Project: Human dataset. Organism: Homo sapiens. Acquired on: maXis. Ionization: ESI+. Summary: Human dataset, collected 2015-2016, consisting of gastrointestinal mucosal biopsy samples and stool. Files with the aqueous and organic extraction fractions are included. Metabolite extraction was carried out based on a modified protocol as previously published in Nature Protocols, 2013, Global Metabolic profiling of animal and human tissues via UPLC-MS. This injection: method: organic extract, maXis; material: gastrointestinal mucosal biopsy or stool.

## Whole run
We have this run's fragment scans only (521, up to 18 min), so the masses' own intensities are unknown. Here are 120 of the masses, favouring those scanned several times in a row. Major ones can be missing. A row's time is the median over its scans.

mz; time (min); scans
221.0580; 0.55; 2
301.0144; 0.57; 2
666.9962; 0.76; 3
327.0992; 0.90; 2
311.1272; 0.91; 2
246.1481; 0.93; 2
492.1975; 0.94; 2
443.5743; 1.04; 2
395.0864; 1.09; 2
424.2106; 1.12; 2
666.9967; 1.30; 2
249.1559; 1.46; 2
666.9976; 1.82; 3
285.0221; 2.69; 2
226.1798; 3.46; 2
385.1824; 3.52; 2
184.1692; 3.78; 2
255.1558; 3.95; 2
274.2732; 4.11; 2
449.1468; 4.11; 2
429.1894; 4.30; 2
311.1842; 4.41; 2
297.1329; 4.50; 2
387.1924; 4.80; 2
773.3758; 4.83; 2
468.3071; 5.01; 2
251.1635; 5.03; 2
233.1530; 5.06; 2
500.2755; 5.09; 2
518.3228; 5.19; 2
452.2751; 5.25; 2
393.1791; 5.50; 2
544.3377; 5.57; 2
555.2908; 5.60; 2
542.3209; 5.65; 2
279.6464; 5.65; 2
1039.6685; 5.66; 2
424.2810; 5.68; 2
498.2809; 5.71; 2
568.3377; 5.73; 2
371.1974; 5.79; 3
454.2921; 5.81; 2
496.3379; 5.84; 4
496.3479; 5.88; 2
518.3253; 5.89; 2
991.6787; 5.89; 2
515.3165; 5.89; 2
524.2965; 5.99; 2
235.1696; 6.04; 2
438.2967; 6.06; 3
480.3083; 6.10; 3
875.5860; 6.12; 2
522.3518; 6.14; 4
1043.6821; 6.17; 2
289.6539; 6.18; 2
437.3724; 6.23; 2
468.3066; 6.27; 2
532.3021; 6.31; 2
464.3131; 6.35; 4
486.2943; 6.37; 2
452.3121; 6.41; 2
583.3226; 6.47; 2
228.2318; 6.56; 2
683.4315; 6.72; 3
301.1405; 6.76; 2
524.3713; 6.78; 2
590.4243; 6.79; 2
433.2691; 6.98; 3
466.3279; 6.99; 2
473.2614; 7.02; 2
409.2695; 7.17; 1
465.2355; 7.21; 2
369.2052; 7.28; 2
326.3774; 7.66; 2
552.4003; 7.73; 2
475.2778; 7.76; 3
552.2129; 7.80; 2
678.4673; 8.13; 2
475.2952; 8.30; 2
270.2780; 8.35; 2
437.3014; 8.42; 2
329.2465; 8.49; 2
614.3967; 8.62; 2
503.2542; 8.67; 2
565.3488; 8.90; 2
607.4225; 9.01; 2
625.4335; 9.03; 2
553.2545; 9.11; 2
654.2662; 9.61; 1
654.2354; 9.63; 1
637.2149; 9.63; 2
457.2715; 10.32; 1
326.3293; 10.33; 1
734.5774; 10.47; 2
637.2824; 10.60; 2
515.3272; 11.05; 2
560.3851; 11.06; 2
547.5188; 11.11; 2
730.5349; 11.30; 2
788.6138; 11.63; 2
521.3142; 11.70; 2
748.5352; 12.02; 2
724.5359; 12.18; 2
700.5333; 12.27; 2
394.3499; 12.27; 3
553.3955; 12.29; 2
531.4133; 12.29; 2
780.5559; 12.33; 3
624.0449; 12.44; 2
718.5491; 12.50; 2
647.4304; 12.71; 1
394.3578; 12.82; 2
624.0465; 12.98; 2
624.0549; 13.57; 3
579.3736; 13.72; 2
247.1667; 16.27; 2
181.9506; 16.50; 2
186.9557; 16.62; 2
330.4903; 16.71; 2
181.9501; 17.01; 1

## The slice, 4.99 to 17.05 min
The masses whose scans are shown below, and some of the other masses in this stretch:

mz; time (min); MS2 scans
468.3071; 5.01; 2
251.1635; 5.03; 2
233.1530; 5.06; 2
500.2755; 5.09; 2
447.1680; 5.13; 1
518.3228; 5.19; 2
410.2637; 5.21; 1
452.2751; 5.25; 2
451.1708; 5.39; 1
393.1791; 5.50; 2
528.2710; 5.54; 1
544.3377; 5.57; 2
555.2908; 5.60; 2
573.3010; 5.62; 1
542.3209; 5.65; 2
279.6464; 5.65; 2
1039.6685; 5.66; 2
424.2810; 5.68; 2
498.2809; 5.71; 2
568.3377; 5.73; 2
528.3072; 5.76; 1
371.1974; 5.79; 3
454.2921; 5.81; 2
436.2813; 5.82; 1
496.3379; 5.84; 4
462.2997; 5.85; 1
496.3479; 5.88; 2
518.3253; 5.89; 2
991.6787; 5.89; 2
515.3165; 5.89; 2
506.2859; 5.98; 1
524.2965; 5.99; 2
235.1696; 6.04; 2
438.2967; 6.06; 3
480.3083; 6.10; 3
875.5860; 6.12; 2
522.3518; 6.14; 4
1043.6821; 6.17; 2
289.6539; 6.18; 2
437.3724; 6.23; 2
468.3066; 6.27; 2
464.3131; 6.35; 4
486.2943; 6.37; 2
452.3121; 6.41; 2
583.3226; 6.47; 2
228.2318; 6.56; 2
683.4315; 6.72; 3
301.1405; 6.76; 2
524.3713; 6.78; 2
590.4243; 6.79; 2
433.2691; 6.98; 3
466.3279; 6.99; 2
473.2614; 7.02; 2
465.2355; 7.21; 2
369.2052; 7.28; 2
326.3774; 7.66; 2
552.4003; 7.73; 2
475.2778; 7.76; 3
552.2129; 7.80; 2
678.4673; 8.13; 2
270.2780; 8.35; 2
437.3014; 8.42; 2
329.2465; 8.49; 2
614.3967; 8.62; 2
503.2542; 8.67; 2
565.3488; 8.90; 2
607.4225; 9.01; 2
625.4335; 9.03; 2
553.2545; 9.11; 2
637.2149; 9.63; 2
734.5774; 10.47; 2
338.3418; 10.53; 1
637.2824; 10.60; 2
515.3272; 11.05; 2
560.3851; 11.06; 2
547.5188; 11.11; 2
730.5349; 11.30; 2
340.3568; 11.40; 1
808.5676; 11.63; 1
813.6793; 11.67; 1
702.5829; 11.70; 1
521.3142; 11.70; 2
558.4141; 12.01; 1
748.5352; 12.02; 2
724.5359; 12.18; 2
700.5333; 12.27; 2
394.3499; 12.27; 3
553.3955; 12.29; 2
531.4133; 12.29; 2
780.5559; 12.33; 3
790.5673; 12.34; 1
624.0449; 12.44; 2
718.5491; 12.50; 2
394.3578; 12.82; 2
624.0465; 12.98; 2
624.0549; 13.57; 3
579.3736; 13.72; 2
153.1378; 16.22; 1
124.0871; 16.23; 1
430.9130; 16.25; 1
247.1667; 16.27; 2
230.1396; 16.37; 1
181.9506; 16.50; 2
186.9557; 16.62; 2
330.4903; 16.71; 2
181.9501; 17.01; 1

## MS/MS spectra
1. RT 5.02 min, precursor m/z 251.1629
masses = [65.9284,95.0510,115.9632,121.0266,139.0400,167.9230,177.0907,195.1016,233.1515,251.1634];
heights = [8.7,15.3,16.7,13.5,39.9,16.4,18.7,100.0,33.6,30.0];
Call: Ion C15H23O3+, likely [M+H]+ of C15H22O3; structure open.

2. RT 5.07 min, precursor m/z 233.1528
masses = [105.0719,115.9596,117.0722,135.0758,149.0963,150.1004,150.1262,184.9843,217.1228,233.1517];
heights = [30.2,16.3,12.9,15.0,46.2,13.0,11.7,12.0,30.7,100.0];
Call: The ion is C15H21O2+. Much of the strong signal is not assigned to this ion.

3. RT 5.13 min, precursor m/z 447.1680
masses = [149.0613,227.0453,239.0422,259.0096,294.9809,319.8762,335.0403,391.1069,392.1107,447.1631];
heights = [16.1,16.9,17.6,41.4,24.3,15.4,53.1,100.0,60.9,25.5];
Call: Precursor loses C4H8 to 391.1069.

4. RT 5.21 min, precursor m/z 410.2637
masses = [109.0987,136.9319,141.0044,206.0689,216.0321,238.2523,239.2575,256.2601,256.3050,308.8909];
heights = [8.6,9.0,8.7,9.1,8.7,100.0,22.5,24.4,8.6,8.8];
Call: A weak lead: LPE O-14:1, C19H40NO6P, [M+H]+. A better scan would help confirm this. Confidence 0.55.
Peaks: 238.2523 C16H32N+

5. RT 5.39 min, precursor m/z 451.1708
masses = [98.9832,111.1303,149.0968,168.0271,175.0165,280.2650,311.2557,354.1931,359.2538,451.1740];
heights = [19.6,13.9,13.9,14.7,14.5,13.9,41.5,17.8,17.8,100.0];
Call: Best ion formula, uncertain: C24H28NaO7+. Another ion of the same compound would help confirm this. Much of the strong signal is not assigned to this ion.

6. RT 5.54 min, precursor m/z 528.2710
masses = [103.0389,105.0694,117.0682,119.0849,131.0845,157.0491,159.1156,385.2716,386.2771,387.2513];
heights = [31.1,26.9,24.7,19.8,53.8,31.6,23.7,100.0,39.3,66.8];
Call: Best ion formula, uncertain: C26H43NO8P+. Another ion of the same compound would help confirm this. Confidence 0.53.
Peaks: 103.0389 C4H7O3+; 105.0694 C8H9+; 119.0849 C9H11+; 131.0845 C10H11+; 157.0491 C7H9O4+; 159.1156 C12H15+; 385.2716 C25H37O3+; 387.2513 C24H35O4+

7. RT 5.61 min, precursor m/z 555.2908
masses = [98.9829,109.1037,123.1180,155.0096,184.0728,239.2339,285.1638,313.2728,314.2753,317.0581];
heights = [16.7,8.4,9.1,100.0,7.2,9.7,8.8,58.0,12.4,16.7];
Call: Likely the lipid LPI 16:0 (C25H49O12P, [M+H-H2O]+). Confidence 0.79.
Peaks: 155.0096 C3H8O5P+; 285.1638 C22H21+; 313.2728 C19H37O3+

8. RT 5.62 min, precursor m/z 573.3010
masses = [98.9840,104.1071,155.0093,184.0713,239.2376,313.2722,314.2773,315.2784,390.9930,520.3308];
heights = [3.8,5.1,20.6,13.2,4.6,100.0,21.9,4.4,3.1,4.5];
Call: Likely the lipid LPI 16:0 (C25H49O12P, [M+H]+). Confidence 0.70.
Peaks: 155.0093 C3H8O5P+; 239.2376 C16H31O+; 313.2722 C19H37O3+

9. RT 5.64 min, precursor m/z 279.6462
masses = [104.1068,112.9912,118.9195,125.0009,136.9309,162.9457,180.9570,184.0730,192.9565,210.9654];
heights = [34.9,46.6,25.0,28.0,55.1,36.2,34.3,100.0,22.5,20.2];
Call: No annotation.

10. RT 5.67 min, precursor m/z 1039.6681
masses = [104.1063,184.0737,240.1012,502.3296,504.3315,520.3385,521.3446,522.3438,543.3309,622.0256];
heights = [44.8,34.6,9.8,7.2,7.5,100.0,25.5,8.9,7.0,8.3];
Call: Best ion formula, uncertain: C52H101N2O14P2+. A better scan would help confirm this. Much of the strong signal is not assigned to this ion.

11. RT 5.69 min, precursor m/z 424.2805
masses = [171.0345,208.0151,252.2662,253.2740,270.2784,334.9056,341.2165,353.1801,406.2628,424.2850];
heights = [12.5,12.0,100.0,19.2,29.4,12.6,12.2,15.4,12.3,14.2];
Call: Best ion formula, uncertain: C20H43NO6P+. A better scan would help confirm this.

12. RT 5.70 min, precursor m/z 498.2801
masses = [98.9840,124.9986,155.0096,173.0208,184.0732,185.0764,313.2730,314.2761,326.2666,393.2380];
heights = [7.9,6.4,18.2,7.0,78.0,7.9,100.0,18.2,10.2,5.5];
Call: A weak lead: LPS 16:0, C22H44NO9P, [M+H]+. Confidence 0.57.
Peaks: 98.9840 H4O4P+; 124.9986 C2H6O4P+; 155.0096 C3H8O5P+; 173.0208 C3H10O6P+; 184.0732 C5H15NO4P+; 313.2730 C19H37O3+; 326.2666 C19H36NO3+; 393.2380 C19H38O6P+

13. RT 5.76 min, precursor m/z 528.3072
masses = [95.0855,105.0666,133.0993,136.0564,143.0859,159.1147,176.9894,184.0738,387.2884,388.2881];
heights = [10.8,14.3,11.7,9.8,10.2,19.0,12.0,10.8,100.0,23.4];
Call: Best ion formula, uncertain: C27H47NO7P+. Confidence 0.84. Likely class: Glycerophospholipids.
Peaks: 95.0855 C7H11+; 143.0859 C11H11+; 184.0738 C5H15NO4P+; 387.2884 C25H39O3+

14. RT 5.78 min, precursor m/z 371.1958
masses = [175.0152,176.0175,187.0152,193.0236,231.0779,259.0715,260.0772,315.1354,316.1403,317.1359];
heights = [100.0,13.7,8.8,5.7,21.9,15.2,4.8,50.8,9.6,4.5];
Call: Ion C19H32O5P+, likely [M+H]+ of C19H31O5P; structure open. Confidence 0.74.
Peaks: 175.0152 C6H8O4P+; 187.0152 C7H8O4P+; 231.0779 C10H16O4P+; 259.0715 C11H16O5P+; 315.1354 C15H24O5P+
Candidates for C19H31O5P [M+H]+, with the chance of each: CC1(CO)COP(=O)(Oc2ccc(C(C)(C)C)cc2C(C)(C)C)OC1 (in silico) (0.15); something else (0.85)

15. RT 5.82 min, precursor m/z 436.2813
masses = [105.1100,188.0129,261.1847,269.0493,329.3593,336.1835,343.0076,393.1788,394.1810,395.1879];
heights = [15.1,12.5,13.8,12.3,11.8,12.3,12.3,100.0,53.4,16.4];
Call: Best ion formula, uncertain: C21H43NO6P+. A better scan would help confirm this. Much of the strong signal is not assigned to this ion.

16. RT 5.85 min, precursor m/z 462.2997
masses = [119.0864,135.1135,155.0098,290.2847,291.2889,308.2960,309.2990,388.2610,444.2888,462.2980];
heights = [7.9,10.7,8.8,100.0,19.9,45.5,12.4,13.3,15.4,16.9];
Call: Precursor loses H2O to 444.2888.

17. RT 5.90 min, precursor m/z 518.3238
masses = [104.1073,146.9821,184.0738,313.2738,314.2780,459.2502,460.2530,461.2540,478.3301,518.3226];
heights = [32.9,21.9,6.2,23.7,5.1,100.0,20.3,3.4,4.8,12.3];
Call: The ion is C24H50NNaO7P+.

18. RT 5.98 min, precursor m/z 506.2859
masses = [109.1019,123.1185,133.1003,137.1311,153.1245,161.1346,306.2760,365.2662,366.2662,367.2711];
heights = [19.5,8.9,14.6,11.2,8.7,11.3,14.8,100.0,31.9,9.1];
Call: Best ion formula, uncertain: C24H45NO8P+. Confidence 0.81. Likely class: Glycerophospholipids.
Peaks: 109.1019 C8H13+; 133.1003 C10H13+; 365.2662 C22H37O4+

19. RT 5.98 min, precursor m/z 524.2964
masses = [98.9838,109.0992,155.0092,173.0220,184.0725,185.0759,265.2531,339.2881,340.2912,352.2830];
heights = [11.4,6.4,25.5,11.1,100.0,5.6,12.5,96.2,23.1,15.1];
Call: A weak lead: LPS 18:1, C24H46NO9P, [M+H]+. Confidence 0.63.
Peaks: 98.9838 H4O4P+; 155.0092 C3H8O5P+; 184.0725 C5H15NO4P+; 265.2531 C18H33O+; 339.2881 C21H39O3+; 352.2830 C21H38NO3+

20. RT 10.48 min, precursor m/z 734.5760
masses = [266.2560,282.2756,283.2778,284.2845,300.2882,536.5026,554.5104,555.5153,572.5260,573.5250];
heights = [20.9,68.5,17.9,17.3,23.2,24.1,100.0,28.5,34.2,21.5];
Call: Ion C40H80NO10+, likely [M+H]+ of C40H79NO10; structure open.

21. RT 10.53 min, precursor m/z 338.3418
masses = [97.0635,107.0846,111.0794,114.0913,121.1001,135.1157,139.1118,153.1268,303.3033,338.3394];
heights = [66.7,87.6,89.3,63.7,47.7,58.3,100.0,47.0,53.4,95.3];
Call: Likely the lipid FA 22:1 amide (C22H43NO, [M+H]+). Confidence 0.88.
Peaks: 107.0846 C8H11+; 111.0794 C7H11O+; 114.0913 C6H12NO+; 121.1001 C9H13+; 135.1157 C10H15+; 139.1118 C9H15O+; 153.1268 C10H17O+; 303.3033 C22H39+; 338.3394 C22H44NO+ precursor

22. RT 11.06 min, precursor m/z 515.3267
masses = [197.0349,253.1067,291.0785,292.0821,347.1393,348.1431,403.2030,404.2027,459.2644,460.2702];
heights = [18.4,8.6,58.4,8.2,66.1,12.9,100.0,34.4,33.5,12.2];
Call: Ion C31H48O4P+, likely [M+H]+ of C31H47O4P; structure open. Confidence 0.85.
Peaks: 197.0349 C9H10O3P+; 291.0785 C15H16O4P+; 347.1393 C19H24O4P+; 403.2030 C23H32O4P+; 459.2644 C27H40O4P+
Candidates for C31H47O4P [M+H]+, with the chance of each: CC(=O)CP(=O)(Oc1ccc(C(C)(C)C)cc1C(C)(C)C)Oc1ccc(C(C)(C)C)cc1C(C)(C)C (in silico) (0.06); CC(C)(C)c1cc2c(c(C(C)(C)C)c1)OP(=O)(O)Oc1c(cc(C(C)(C)C)cc1C(C)(C)C)CCC2 (0.06); something else (0.88)

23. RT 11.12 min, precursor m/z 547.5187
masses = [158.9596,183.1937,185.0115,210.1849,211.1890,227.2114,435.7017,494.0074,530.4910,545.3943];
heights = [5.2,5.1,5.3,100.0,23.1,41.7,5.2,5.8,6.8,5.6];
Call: Formula candidates: C35H67N2O2+ 0.57. Assuming C35H67N2O2+: assigned product ions: 530.4910 C35H64NO2+, 227.2114 C13H27N2O+, 210.1849 C13H24NO+.

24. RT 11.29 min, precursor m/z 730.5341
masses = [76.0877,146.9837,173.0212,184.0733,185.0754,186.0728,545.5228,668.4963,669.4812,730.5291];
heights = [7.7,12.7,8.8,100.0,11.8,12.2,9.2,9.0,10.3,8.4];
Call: Ion C40H77NO8P+, likely [M+H]+ of C40H76NO8P; structure open. Confidence 0.79. Likely class: Glycerophospholipids.
Peaks: 146.9837 C4H4O4P+; 173.0212 C3H10O6P+; 184.0733 C5H15NO4P+; 668.4963 C38H71NO6P+; 669.4812 C38H70O7P+; 730.5291 C40H77NO8P+ precursor

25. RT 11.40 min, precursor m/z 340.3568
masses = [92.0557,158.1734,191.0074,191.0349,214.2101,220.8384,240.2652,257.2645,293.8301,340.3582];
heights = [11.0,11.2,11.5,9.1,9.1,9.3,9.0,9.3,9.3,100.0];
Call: Best ion formula, uncertain: C22H46NO+. A better scan would help confirm this.

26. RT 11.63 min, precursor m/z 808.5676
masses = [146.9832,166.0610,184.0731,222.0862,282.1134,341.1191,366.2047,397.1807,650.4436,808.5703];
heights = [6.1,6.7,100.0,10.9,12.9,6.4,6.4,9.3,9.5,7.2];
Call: Ion C42H83NO11P+, likely [M+H]+ of C42H82NO11P; structure open. Confidence 0.80. Likely class: Glycerophospholipids.
Peaks: 146.9832 C4H4O4P+; 184.0731 C5H15NO4P+; 808.5703 C42H83NO11P+ precursor
Candidates, with the chance of each: CCCCCCCCCCCCCCCC(=O)OCC(COP(=O)([O-])OCC[N+](C)(C)C)OC(=O)CCCCCCCC1OOC(CCCCCCCC)O1 as [M+H]+ (0.49); CCCCCCCCCCCCCCCC(=O)OCC(COP(=O)(O)OCC[N+](C)(C)C)OC(=O)CCCCCCCC1OOOC1CCCCCCCC as [M]+ (0.05); something else (0.46)

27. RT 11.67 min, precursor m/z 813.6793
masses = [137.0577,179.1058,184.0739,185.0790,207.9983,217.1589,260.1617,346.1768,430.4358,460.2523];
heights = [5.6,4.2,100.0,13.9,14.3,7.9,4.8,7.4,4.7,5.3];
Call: Best ion formula, uncertain: C47H94N2O6P+.

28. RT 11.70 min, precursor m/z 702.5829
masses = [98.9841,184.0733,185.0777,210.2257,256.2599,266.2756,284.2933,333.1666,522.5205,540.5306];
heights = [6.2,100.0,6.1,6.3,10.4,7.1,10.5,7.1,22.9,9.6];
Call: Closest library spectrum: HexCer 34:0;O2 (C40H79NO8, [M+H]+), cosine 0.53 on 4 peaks; too weak to name it. Precursor loses C6H12O6 to 522.5205.

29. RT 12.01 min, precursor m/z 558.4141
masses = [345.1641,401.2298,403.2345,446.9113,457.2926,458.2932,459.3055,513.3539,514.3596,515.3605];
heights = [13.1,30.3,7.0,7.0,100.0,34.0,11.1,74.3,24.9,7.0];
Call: Best ion formula, uncertain: C35H52N5O+. A better scan would help confirm this.

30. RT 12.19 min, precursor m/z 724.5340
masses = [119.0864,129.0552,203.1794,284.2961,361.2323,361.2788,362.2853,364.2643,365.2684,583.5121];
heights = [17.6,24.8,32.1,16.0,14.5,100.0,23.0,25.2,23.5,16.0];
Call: No annotation.

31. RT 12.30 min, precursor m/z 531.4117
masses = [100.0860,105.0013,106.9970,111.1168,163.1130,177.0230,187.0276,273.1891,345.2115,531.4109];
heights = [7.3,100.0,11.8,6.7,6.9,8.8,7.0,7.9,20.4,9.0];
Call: Small ions: 111.1168 C8H15+, 100.0860 C4H10N3+.

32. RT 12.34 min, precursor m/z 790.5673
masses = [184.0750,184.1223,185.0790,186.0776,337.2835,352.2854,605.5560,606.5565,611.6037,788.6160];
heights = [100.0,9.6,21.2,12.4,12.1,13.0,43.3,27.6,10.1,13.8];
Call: Best ion formula, uncertain: C46H81NO7P+. A better scan would help confirm this.

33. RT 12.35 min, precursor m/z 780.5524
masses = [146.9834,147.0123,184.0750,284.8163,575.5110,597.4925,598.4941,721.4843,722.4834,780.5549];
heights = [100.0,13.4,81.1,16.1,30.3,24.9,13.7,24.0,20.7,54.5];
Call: Likely the lipid PC 36:5 (C44H78NO8P, [M+H]+). Confidence 0.74.
Peaks: 146.9834 C4H4O4P+; 184.0750 C12H10NO+; 722.4834 C41H71O8P+•; 780.5549 C44H79NO8P+ precursor

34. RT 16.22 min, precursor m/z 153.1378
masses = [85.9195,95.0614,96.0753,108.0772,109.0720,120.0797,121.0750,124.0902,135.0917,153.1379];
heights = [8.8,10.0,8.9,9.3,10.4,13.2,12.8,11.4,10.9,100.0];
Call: The ion is C9H17N2+. A better scan would help confirm this.

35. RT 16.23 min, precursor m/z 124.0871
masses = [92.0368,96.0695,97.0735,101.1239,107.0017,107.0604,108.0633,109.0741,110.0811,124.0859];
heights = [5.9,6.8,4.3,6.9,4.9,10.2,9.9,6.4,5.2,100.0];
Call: The ion is C6H10N3+. A better scan would help confirm this.

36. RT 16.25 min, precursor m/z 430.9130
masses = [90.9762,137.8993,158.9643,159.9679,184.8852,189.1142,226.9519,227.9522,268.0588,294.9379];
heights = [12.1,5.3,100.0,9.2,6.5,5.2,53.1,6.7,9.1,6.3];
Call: Reads as salt cluster ion. A better scan would help confirm this. Confidence 0.78.

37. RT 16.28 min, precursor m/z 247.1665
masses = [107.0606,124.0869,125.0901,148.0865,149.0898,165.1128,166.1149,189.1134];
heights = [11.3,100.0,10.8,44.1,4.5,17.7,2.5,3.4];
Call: Best ion formula, uncertain: C12H19N6+. Confidence 0.74.
Peaks: 107.0606 C6H7N2+; 124.0869 C6H10N3+; 148.0865 C8H10N3+; 165.1128 C8H13N4+

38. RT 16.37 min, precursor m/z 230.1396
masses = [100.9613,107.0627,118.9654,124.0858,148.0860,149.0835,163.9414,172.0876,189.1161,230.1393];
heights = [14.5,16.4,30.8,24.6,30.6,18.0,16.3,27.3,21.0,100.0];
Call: The ion is C12H16N5+. A better scan would help confirm this.

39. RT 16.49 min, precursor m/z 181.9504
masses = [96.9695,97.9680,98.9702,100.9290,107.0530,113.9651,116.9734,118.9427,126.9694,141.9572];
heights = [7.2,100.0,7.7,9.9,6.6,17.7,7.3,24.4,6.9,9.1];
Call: Reads as inorganic or metal-containing ion. Confidence 0.80.

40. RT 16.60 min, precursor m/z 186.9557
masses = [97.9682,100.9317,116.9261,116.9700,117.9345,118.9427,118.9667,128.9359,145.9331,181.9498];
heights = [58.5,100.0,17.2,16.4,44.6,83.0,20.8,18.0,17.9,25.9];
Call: Reads as inorganic or metal-containing ion. Confidence 0.65.

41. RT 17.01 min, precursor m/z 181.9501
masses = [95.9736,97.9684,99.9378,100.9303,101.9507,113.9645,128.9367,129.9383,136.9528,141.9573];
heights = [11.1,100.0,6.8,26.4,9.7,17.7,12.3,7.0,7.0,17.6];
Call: Reads as inorganic or metal-containing ion. Confidence 0.80.

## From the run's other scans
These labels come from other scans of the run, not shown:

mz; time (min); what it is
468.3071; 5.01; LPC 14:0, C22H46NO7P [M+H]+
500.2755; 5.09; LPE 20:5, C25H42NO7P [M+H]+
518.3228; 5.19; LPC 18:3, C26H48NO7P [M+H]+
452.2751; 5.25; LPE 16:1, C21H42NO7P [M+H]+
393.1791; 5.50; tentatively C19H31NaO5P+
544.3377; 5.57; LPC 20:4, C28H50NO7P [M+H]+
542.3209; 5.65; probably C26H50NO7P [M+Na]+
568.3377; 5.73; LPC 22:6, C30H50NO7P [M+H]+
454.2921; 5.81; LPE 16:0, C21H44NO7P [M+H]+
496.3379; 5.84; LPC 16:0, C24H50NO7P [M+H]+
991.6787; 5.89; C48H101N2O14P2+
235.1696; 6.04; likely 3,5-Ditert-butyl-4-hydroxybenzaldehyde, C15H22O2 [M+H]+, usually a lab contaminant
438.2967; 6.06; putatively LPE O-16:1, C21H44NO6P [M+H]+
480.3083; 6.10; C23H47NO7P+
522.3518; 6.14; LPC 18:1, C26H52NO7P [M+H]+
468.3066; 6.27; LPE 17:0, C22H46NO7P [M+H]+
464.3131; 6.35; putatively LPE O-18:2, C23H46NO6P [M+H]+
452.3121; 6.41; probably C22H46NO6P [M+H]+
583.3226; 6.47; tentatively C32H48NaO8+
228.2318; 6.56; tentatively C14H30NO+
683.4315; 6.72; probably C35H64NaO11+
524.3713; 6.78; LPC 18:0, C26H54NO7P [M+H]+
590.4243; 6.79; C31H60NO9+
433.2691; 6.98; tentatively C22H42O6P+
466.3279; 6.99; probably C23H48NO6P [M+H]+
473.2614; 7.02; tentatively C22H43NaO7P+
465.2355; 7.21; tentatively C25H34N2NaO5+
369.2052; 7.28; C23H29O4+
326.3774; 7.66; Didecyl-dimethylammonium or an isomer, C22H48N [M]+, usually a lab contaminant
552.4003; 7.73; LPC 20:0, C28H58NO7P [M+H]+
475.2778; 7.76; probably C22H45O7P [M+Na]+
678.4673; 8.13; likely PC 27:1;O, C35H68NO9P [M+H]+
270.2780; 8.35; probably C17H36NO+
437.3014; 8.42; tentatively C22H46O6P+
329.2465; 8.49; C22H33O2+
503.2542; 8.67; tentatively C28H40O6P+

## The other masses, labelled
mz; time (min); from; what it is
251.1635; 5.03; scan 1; probably C15H22O3 [M+H]+
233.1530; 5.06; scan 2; probably C15H21O2+ (the spectrum may be mixed)
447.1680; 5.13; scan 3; unlabelled
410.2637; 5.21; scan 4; tentatively LPE O-14:1, C19H40NO6P [M+H]+
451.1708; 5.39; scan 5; tentatively C24H28NaO7+ (the spectrum may be mixed)
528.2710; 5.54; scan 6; tentatively C26H43NO8P+
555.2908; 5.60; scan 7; likely LPI 16:0, C25H49O12P [M+H-H2O]+
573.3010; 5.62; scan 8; likely LPI 16:0, C25H49O12P [M+H]+
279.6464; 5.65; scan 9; unlabelled
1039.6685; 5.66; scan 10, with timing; probably [2M+H]+ of the molecule that gives 542.3209 (C26H50NO7P)
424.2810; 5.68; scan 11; tentatively C20H43NO6P+
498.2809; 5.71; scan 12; tentatively LPS 16:0, C22H44NO9P [M+H]+
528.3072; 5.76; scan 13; tentatively C27H47NO7P+
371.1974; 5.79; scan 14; probably C19H31O5P [M+H]+
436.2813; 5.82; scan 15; tentatively C21H43NO6P+ (the spectrum may be mixed)
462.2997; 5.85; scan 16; unlabelled
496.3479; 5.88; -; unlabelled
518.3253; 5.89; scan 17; probably C24H50NNaO7P+
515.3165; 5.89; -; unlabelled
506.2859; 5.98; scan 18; tentatively C24H45NO8P+
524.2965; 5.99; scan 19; tentatively LPS 18:1, C24H46NO9P [M+H]+
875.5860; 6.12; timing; probably [2M+H]+ of the molecule that gives 438.2967 (putatively LPE O-16:1)
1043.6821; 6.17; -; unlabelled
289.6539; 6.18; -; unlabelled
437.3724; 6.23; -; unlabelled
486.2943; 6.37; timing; probably [M+Na]+ of the molecule that gives 464.3131 (putatively LPE O-18:2)
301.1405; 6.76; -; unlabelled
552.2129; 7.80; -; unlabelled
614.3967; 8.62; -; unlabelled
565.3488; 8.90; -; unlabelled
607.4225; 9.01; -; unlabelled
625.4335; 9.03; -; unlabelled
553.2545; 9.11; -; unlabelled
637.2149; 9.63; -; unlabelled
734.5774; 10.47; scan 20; probably C40H79NO10 [M+H]+
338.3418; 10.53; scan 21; likely FA 22:1 amide, C22H43NO [M+H]+, usually a lab contaminant
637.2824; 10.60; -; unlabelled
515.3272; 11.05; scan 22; probably C31H47O4P [M+H]+
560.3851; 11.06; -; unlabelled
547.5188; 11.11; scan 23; unlabelled
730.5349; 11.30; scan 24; probably C40H76NO8P [M+H]+
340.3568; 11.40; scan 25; tentatively C22H46NO+
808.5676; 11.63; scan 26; probably C42H82NO11P [M+H]+
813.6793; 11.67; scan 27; tentatively C47H94N2O6P+
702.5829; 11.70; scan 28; unlabelled
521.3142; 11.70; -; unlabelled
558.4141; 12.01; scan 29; tentatively C35H52N5O+
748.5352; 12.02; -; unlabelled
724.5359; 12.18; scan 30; unlabelled
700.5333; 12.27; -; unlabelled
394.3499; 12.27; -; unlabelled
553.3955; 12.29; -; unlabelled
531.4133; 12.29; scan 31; unlabelled
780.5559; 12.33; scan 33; likely PC 36:5, C44H78NO8P [M+H]+
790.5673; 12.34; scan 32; tentatively C46H81NO7P+
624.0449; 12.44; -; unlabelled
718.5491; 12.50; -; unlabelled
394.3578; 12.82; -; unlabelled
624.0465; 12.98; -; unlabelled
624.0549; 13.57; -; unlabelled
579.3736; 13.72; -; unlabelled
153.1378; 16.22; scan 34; probably C9H17N2+
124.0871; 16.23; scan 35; probably C6H10N3+
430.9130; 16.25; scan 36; probably a salt cluster ion
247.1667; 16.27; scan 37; tentatively C12H19N6+
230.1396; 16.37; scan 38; probably C12H16N5+
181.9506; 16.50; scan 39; probably an inorganic or metal-containing ion
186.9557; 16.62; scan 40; probably an inorganic or metal-containing ion
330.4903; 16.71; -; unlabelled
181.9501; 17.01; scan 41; probably an inorganic or metal-containing ion

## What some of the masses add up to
- At 5.65 min, 2 masses probably come from one molecule, C26H50NO7P: 542.3209 [M+Na]+ and 1039.6685 [2M+H]+.
- At 6.06 min, 2 masses probably come from one molecule, putatively LPE O-16:1 (C21H44NO6P): 438.2967 [M+H]+ and 875.5860 [2M+H]+.
- At 6.35 min, 2 masses probably come from one molecule, putatively LPE O-18:2 (C23H46NO6P): 464.3131 [M+H]+ and 486.2943 [M+Na]+.